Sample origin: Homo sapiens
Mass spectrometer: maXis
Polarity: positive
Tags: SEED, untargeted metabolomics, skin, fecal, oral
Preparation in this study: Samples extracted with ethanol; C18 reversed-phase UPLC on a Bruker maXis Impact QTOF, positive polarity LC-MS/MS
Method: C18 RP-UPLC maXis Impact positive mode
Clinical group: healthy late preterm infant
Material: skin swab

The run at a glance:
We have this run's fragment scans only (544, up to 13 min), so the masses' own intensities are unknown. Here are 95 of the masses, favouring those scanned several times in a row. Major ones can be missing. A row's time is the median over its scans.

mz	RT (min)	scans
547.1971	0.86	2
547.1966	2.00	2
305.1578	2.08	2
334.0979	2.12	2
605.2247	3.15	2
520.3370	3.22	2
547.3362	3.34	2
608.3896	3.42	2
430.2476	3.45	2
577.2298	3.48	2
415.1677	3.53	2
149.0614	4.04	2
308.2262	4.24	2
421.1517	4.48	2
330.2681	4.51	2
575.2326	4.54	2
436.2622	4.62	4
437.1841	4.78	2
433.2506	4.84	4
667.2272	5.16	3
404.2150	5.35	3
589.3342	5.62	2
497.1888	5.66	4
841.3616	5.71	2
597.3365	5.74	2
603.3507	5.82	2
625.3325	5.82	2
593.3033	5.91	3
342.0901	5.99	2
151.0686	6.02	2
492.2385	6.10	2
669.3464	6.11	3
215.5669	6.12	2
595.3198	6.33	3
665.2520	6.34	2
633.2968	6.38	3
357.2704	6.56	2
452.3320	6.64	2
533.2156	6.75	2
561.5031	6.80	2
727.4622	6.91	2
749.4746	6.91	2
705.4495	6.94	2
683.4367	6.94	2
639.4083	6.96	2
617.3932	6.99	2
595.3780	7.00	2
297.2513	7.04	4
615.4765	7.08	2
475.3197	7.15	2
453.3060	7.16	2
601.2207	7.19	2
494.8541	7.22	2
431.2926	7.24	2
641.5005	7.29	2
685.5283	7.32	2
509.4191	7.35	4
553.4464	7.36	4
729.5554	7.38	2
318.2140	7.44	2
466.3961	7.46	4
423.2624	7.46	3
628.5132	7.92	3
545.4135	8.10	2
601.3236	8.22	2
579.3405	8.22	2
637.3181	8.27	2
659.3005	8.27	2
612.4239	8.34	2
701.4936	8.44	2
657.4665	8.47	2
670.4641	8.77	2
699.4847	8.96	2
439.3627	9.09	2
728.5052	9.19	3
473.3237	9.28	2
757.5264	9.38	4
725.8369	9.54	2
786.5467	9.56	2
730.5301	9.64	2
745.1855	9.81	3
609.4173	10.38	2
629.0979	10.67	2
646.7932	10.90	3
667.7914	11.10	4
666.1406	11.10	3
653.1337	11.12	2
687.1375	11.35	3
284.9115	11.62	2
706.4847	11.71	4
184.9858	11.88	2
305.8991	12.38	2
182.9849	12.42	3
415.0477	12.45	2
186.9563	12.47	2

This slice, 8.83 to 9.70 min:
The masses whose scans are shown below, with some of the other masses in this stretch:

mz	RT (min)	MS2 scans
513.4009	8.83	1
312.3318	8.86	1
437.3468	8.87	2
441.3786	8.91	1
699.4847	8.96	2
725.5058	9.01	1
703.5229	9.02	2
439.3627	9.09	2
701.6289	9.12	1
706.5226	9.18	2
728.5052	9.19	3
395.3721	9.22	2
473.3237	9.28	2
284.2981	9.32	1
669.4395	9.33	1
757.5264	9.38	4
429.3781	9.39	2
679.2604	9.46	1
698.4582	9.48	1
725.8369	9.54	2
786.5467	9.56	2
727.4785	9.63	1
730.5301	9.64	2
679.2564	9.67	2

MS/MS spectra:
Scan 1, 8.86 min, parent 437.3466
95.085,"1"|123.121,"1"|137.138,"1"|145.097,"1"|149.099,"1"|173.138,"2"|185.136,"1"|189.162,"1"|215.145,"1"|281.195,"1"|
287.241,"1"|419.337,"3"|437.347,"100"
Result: Best ion formula, uncertain: C30H45O2+. A better scan would help confirm this.

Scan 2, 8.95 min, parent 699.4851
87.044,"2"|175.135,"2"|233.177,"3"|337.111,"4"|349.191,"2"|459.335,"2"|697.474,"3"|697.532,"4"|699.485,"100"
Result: Best ion formula, uncertain: C38H69NO8P+. The selected precursor is its M+1 isotope peak.

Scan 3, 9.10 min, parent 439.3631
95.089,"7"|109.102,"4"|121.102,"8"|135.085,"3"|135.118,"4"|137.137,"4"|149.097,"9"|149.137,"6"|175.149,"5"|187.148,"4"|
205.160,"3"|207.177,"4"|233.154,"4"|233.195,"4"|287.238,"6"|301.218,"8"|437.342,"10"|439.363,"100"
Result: C30H47O2+; most likely C30H46O2 as [M+H]+. No structure assigned. Estimated probability 0.87. Likely class: Prenol lipids. A better scan would help confirm this.
Fragment ions:
- m/z 109.102 C8H13+
- m/z 121.102 C9H13+
- m/z 135.118 C10H15+
- m/z 149.097 C10H13O+
- m/z 175.149 C13H19+
- m/z 187.148 C14H19+
- m/z 205.160 C14H21O+
- m/z 233.154 C15H21O2+
- m/z 287.238 C20H31O+ loss of C10H16O
- m/z 301.218 C20H29O2+ loss of C10H18
Structure candidates for C30H46O2 [M+H]+, most likely first:
- CC1(CO)CCC2(C)CCC3(C)C(=CC(=O)C4C5(C)CC=CC(C)(C)C5CCC43C)C2C1: 0.06
- CC1CCC2(C)CCC3(C)C(=CC(=O)C4C5(C)CCC(=O)C(C)(C)C5CCC43C)C2C1C: 0.05
- Olean-12-ene-3,11-dione, CC1(C)CCC2(C)CCC3(C)C(=CC(=O)C4C5(C)CCC(=O)C(C)(C)C5CCC43C)C2C1: 0.05
- other: 0.84

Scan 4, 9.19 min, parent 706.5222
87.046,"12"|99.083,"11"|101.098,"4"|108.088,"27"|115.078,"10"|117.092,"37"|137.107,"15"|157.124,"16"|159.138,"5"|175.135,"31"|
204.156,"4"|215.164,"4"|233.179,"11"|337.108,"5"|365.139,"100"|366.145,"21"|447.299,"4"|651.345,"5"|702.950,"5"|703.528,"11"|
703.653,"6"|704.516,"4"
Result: Best ion formula, uncertain: C41H73NO6P+. Another ion of the same compound would help confirm this.

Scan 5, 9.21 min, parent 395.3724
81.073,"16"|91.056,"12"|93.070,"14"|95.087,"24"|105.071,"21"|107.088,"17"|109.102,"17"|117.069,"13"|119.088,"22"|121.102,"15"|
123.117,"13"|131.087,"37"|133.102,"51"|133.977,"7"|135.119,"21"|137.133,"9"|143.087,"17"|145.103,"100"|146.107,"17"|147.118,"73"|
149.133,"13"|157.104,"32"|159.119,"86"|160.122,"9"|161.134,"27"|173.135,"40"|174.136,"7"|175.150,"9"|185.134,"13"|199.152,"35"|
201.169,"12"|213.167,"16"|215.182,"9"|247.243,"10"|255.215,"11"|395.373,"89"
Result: Best ion formula, uncertain: C29H47+. A better scan would help confirm this. Estimated probability 0.78.
Fragment ions:
- m/z 91.056 C7H7+
- m/z 93.070 C7H9+
- m/z 95.087 C7H11+
- m/z 105.071 C8H9+
- m/z 109.102 C8H13+
- m/z 117.069 C9H9+
- m/z 119.088 C9H11+
- m/z 121.102 C9H13+
- m/z 123.117 C9H15+
- m/z 131.087 C10H11+
- m/z 133.102 C10H13+
- m/z 135.119 C10H15+
- m/z 137.133 C10H17+
- m/z 143.087 C11H11+
- m/z 145.103 C11H13+
- m/z 147.118 C11H15+
- m/z 149.133 C11H17+
- m/z 161.134 C12H17+
- m/z 173.135 C13H17+
- m/z 175.150 C13H19+
- m/z 185.134 C14H17+
- m/z 215.182 C16H23+ loss of C13H24
- m/z 247.243 C18H31+ loss of C11H16
- m/z 395.373 precursor
Structure candidates, most likely first:
- Ikshusterol, CCC(CCC(C)C1CCC2C3C(O)C=C4CC(O)CCC4(C)C3CCC12C)C(C)C as [M+H-2H2O]+: 0.13
- Stigmast-4-ene-3,6-diol, CCC(CCC(C)C1CCC2C3CC(O)C4=CC(O)CCC4(C)C3CCC12C)C(C)C as [M+H-2H2O]+: 0.03
- CCC(CCC(C)C1CCC2C3C=CC4=CC=CCC4(C)C3CCC12C)C(C)C as [M+H]+: 0.03
- other: 0.81

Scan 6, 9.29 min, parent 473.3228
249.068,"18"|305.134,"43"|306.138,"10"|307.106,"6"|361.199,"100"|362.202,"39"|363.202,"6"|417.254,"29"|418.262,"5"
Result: C29H46O3P+; most likely C29H45O3P as [M+H]+. No structure assigned. Estimated probability 0.94. Likely class: Benzene and substituted derivatives.
Fragment ions:
- m/z 305.134 C17H22O3P+ loss of C12H24
- m/z 417.254 C25H38O3P+ loss of C4H8
Structure candidates for C29H45O3P [M+H]+, most likely first:
- CC(C)(C)c1ccc(OP(C)(=O)Oc2ccc(C(C)(C)C)cc2C(C)(C)C)c(C(C)(C)C)c1: 0.25
- bis(2,4-ditert-butylphenyl) methyl phosphite, COP(Oc1ccc(C(C)(C)C)cc1C(C)(C)C)Oc1ccc(C(C)(C)C)cc1C(C)(C)C: 0.14
- Cc1cc(C(C)(C)C)c(OP(O)Oc2ccc(C(C)(C)C)cc2C(C)(C)C)c(C(C)(C)C)c1: 0.11
- other: 0.50

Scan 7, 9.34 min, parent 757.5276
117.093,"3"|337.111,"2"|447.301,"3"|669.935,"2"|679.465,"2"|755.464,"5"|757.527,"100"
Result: Best ion formula, uncertain: C42H75N2NaO6P+. Another ion of the same compound would help confirm this.

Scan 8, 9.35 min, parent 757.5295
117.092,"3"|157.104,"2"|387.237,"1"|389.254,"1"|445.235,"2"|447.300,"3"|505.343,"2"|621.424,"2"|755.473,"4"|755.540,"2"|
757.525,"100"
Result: Best ion formula, uncertain: C42H75N2NaO6P+. Another ion of the same compound would help confirm this.

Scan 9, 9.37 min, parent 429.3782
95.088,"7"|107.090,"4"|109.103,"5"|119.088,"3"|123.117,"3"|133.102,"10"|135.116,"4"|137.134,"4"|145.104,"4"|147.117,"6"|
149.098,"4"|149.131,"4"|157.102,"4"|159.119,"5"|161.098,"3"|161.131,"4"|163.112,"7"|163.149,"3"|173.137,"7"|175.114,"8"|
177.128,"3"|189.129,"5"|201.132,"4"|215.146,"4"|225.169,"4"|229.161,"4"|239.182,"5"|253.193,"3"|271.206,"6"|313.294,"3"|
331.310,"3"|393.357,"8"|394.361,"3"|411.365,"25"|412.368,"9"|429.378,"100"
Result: The ion is C29H49O2+. A better scan would help confirm this. Estimated probability 0.92.
Fragment ions:
- m/z 109.103 C8H13+
- m/z 123.117 C9H15+
- m/z 133.102 C10H13+
- m/z 135.116 C10H15+
- m/z 137.134 C10H17+
- m/z 147.117 C11H15+
- m/z 149.131 C11H17+
- m/z 157.102 C12H13+
- m/z 161.098 C11H13O+
- m/z 163.112 C11H15O+
- m/z 163.149 C12H19+
- m/z 175.114 C12H15O+
- m/z 177.128 C12H17O+
- m/z 189.129 C13H17O+
- m/z 229.161 C16H21O+
- m/z 271.206 C19H27O+ loss of C10H22O
- m/z 411.365 C29H47O+ loss of H2O
- m/z 429.378 precursor

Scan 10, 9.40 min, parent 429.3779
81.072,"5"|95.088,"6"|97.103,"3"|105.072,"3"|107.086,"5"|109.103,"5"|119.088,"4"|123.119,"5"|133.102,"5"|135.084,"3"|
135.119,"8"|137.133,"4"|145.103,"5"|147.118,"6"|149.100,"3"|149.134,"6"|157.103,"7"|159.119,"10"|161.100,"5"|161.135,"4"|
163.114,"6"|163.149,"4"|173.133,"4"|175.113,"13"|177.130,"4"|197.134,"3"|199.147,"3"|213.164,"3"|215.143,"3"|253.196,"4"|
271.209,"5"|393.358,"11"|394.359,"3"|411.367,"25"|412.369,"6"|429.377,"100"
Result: Tentatively CCC(CCC(C)C1CCC2C3C(=O)C=C4CC(O)CCC4(C)C3CCC12C)C(C)C or a related isomer (C29H48O2, [M+H]+). Estimated probability 0.51. Likely class: Steroids and steroid derivatives.
Fragment ions:
- m/z 81.072 C6H9+
- m/z 97.103 C7H13+
- m/z 105.072 C8H9+
- m/z 107.086 C8H11+
- m/z 109.103 C8H13+
- m/z 119.088 C9H11+
- m/z 123.119 C9H15+
- m/z 133.102 C10H13+
- m/z 137.133 C10H17+
- m/z 145.103 C11H13+
- m/z 147.118 C11H15+
- m/z 149.134 C11H17+
- m/z 157.103 C12H13+
- m/z 159.119 C12H15+
- m/z 163.114 C11H15O+
- m/z 163.149 C12H19+
- m/z 173.133 C13H17+
- m/z 175.113 C12H15O+
- m/z 197.134 C15H17+
- m/z 199.147 C15H19+
- m/z 213.164 C16H21+
- m/z 215.143 C15H19O+
- m/z 271.209 C19H27O+ loss of C10H22O
- m/z 411.367 C29H47O+ loss of H2O
- m/z 429.377 precursor
Structure candidates for C29H48O2 [M+H]+, most likely first:
- CCC(CCC(C)C1CCC2C3C(=O)C=C4CC(O)CCC4(C)C3CCC12C)C(C)C: 0.35
- CCC(CCC(C)C1CCC2C3C(C=O)=C4CC(O)CCC4(C)C3CCC12C)C(C)C: 0.07
- Stigmastane-3,6-dione, CCC(CCC(C)C1CCC2C3CC(=O)C4CC(=O)CCC4(C)C3CCC12C)C(C)C: 0.05
- other: 0.53

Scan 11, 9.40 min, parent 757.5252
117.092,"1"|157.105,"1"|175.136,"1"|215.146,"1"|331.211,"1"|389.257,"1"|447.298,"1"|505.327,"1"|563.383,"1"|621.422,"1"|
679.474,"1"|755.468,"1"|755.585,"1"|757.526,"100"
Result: Best ion formula, uncertain: C42H75N2NaO6P+. Another ion of the same compound would help confirm this. Estimated probability 0.88.
Fragment ions:
- m/z 117.092 C6H13O2+
- m/z 215.146 C15H19O+
- m/z 679.474 C36H69N2NaO6P+ loss of C6H6
- m/z 757.526 precursor

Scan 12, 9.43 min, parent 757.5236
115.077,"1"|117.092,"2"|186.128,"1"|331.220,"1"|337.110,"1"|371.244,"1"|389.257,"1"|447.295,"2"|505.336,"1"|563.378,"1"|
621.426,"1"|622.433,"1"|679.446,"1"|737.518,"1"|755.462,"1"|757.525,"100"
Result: Best ion formula, uncertain: C42H75N2NaO6P+. Another ion of the same compound would help confirm this. Estimated probability 0.87.
Fragment ions:
- m/z 115.077 C6H11O2+
- m/z 117.092 C6H13O2+
- m/z 186.128 C13H16N+
- m/z 757.525 precursor

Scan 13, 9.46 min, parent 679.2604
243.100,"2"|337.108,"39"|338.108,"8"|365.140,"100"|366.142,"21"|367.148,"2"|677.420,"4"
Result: Formula candidates: C33H43O15+ 0.41.

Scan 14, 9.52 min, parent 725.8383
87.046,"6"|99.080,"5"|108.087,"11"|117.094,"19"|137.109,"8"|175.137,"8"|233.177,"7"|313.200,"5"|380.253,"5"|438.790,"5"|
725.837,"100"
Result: By mass alone: 137.109 C8H13N2+, 87.046 C4H7O2+.

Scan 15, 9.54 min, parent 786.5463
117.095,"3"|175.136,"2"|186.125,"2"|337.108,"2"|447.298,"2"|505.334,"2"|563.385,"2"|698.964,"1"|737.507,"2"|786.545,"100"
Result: Best ion formula, uncertain: C44H78NNaO7P+. Another ion of the same compound would help confirm this. Estimated probability 0.64.
Fragment ions:
- m/z 186.125 C11H17NNa+
- m/z 447.298 C25H45NaO3P+
- m/z 786.545 precursor

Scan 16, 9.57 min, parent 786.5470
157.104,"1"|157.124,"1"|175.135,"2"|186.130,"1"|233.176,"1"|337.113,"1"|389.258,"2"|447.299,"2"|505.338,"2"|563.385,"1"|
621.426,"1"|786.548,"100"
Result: A weak lead: PC O-36:6, C44H78NO7P, [M+Na]+. Another ion of the same compound would help confirm this. Estimated probability 0.65.
Fragment ions:
- m/z 157.124 C9H17O2+
- m/z 186.130 C13H16N+
- m/z 233.176 C12H25O4+
- m/z 786.548 precursor

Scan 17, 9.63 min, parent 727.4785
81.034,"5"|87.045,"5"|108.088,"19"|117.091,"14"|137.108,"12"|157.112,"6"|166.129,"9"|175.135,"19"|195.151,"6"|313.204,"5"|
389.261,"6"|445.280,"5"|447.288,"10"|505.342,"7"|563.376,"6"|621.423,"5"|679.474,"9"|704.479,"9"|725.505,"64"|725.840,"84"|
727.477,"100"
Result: Losses from the precursor: CH4S to 679.474. By mass alone: 137.108 C8H13N2+, 87.045 C4H7O2+.

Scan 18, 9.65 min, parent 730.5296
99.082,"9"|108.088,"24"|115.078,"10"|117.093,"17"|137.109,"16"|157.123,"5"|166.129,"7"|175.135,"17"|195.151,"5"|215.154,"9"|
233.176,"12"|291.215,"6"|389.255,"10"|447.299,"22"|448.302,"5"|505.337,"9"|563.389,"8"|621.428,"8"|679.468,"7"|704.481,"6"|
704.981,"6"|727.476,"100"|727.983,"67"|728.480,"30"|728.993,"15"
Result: By mass alone: 137.109 C8H13N2+, 99.082 C6H11O+.

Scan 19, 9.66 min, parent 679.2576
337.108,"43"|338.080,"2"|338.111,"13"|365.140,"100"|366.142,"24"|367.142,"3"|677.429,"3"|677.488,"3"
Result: Formula candidates: C33H43O15+ 0.25; C31H44NaO15+ 0.09.

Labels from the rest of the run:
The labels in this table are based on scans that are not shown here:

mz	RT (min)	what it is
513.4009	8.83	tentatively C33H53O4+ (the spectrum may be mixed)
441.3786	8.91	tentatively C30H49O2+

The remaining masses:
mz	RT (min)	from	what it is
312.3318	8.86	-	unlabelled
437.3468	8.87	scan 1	tentatively C30H45O2+
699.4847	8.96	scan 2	perhaps an isotope peak of C38H69NO8P+
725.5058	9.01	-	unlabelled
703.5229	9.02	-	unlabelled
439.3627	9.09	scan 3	probably C30H46O2 [M+H]+
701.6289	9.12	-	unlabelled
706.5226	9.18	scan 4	tentatively C41H73NO6P+
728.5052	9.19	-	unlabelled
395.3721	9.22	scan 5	tentatively C29H47+
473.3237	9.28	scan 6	probably C29H45O3P [M+H]+
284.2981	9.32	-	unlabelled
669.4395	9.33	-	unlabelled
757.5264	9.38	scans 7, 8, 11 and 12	tentatively C42H75N2NaO6P+
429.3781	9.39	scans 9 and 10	tentatively CCC(CCC(C)C1CCC2C3C(=O)C=C4CC(O)CCC4(C)C3CCC12C)C(C)C or an isomer, C29H48O2 [M+H]+
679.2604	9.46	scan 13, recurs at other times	unlabelled (perhaps background, or a peak's tail)
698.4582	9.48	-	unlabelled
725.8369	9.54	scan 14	unlabelled
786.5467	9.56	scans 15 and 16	tentatively PC O-36:6, C44H78NO7P [M+Na]+
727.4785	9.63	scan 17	unlabelled
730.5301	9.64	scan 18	unlabelled
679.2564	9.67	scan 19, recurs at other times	unlabelled (perhaps background, or a peak's tail)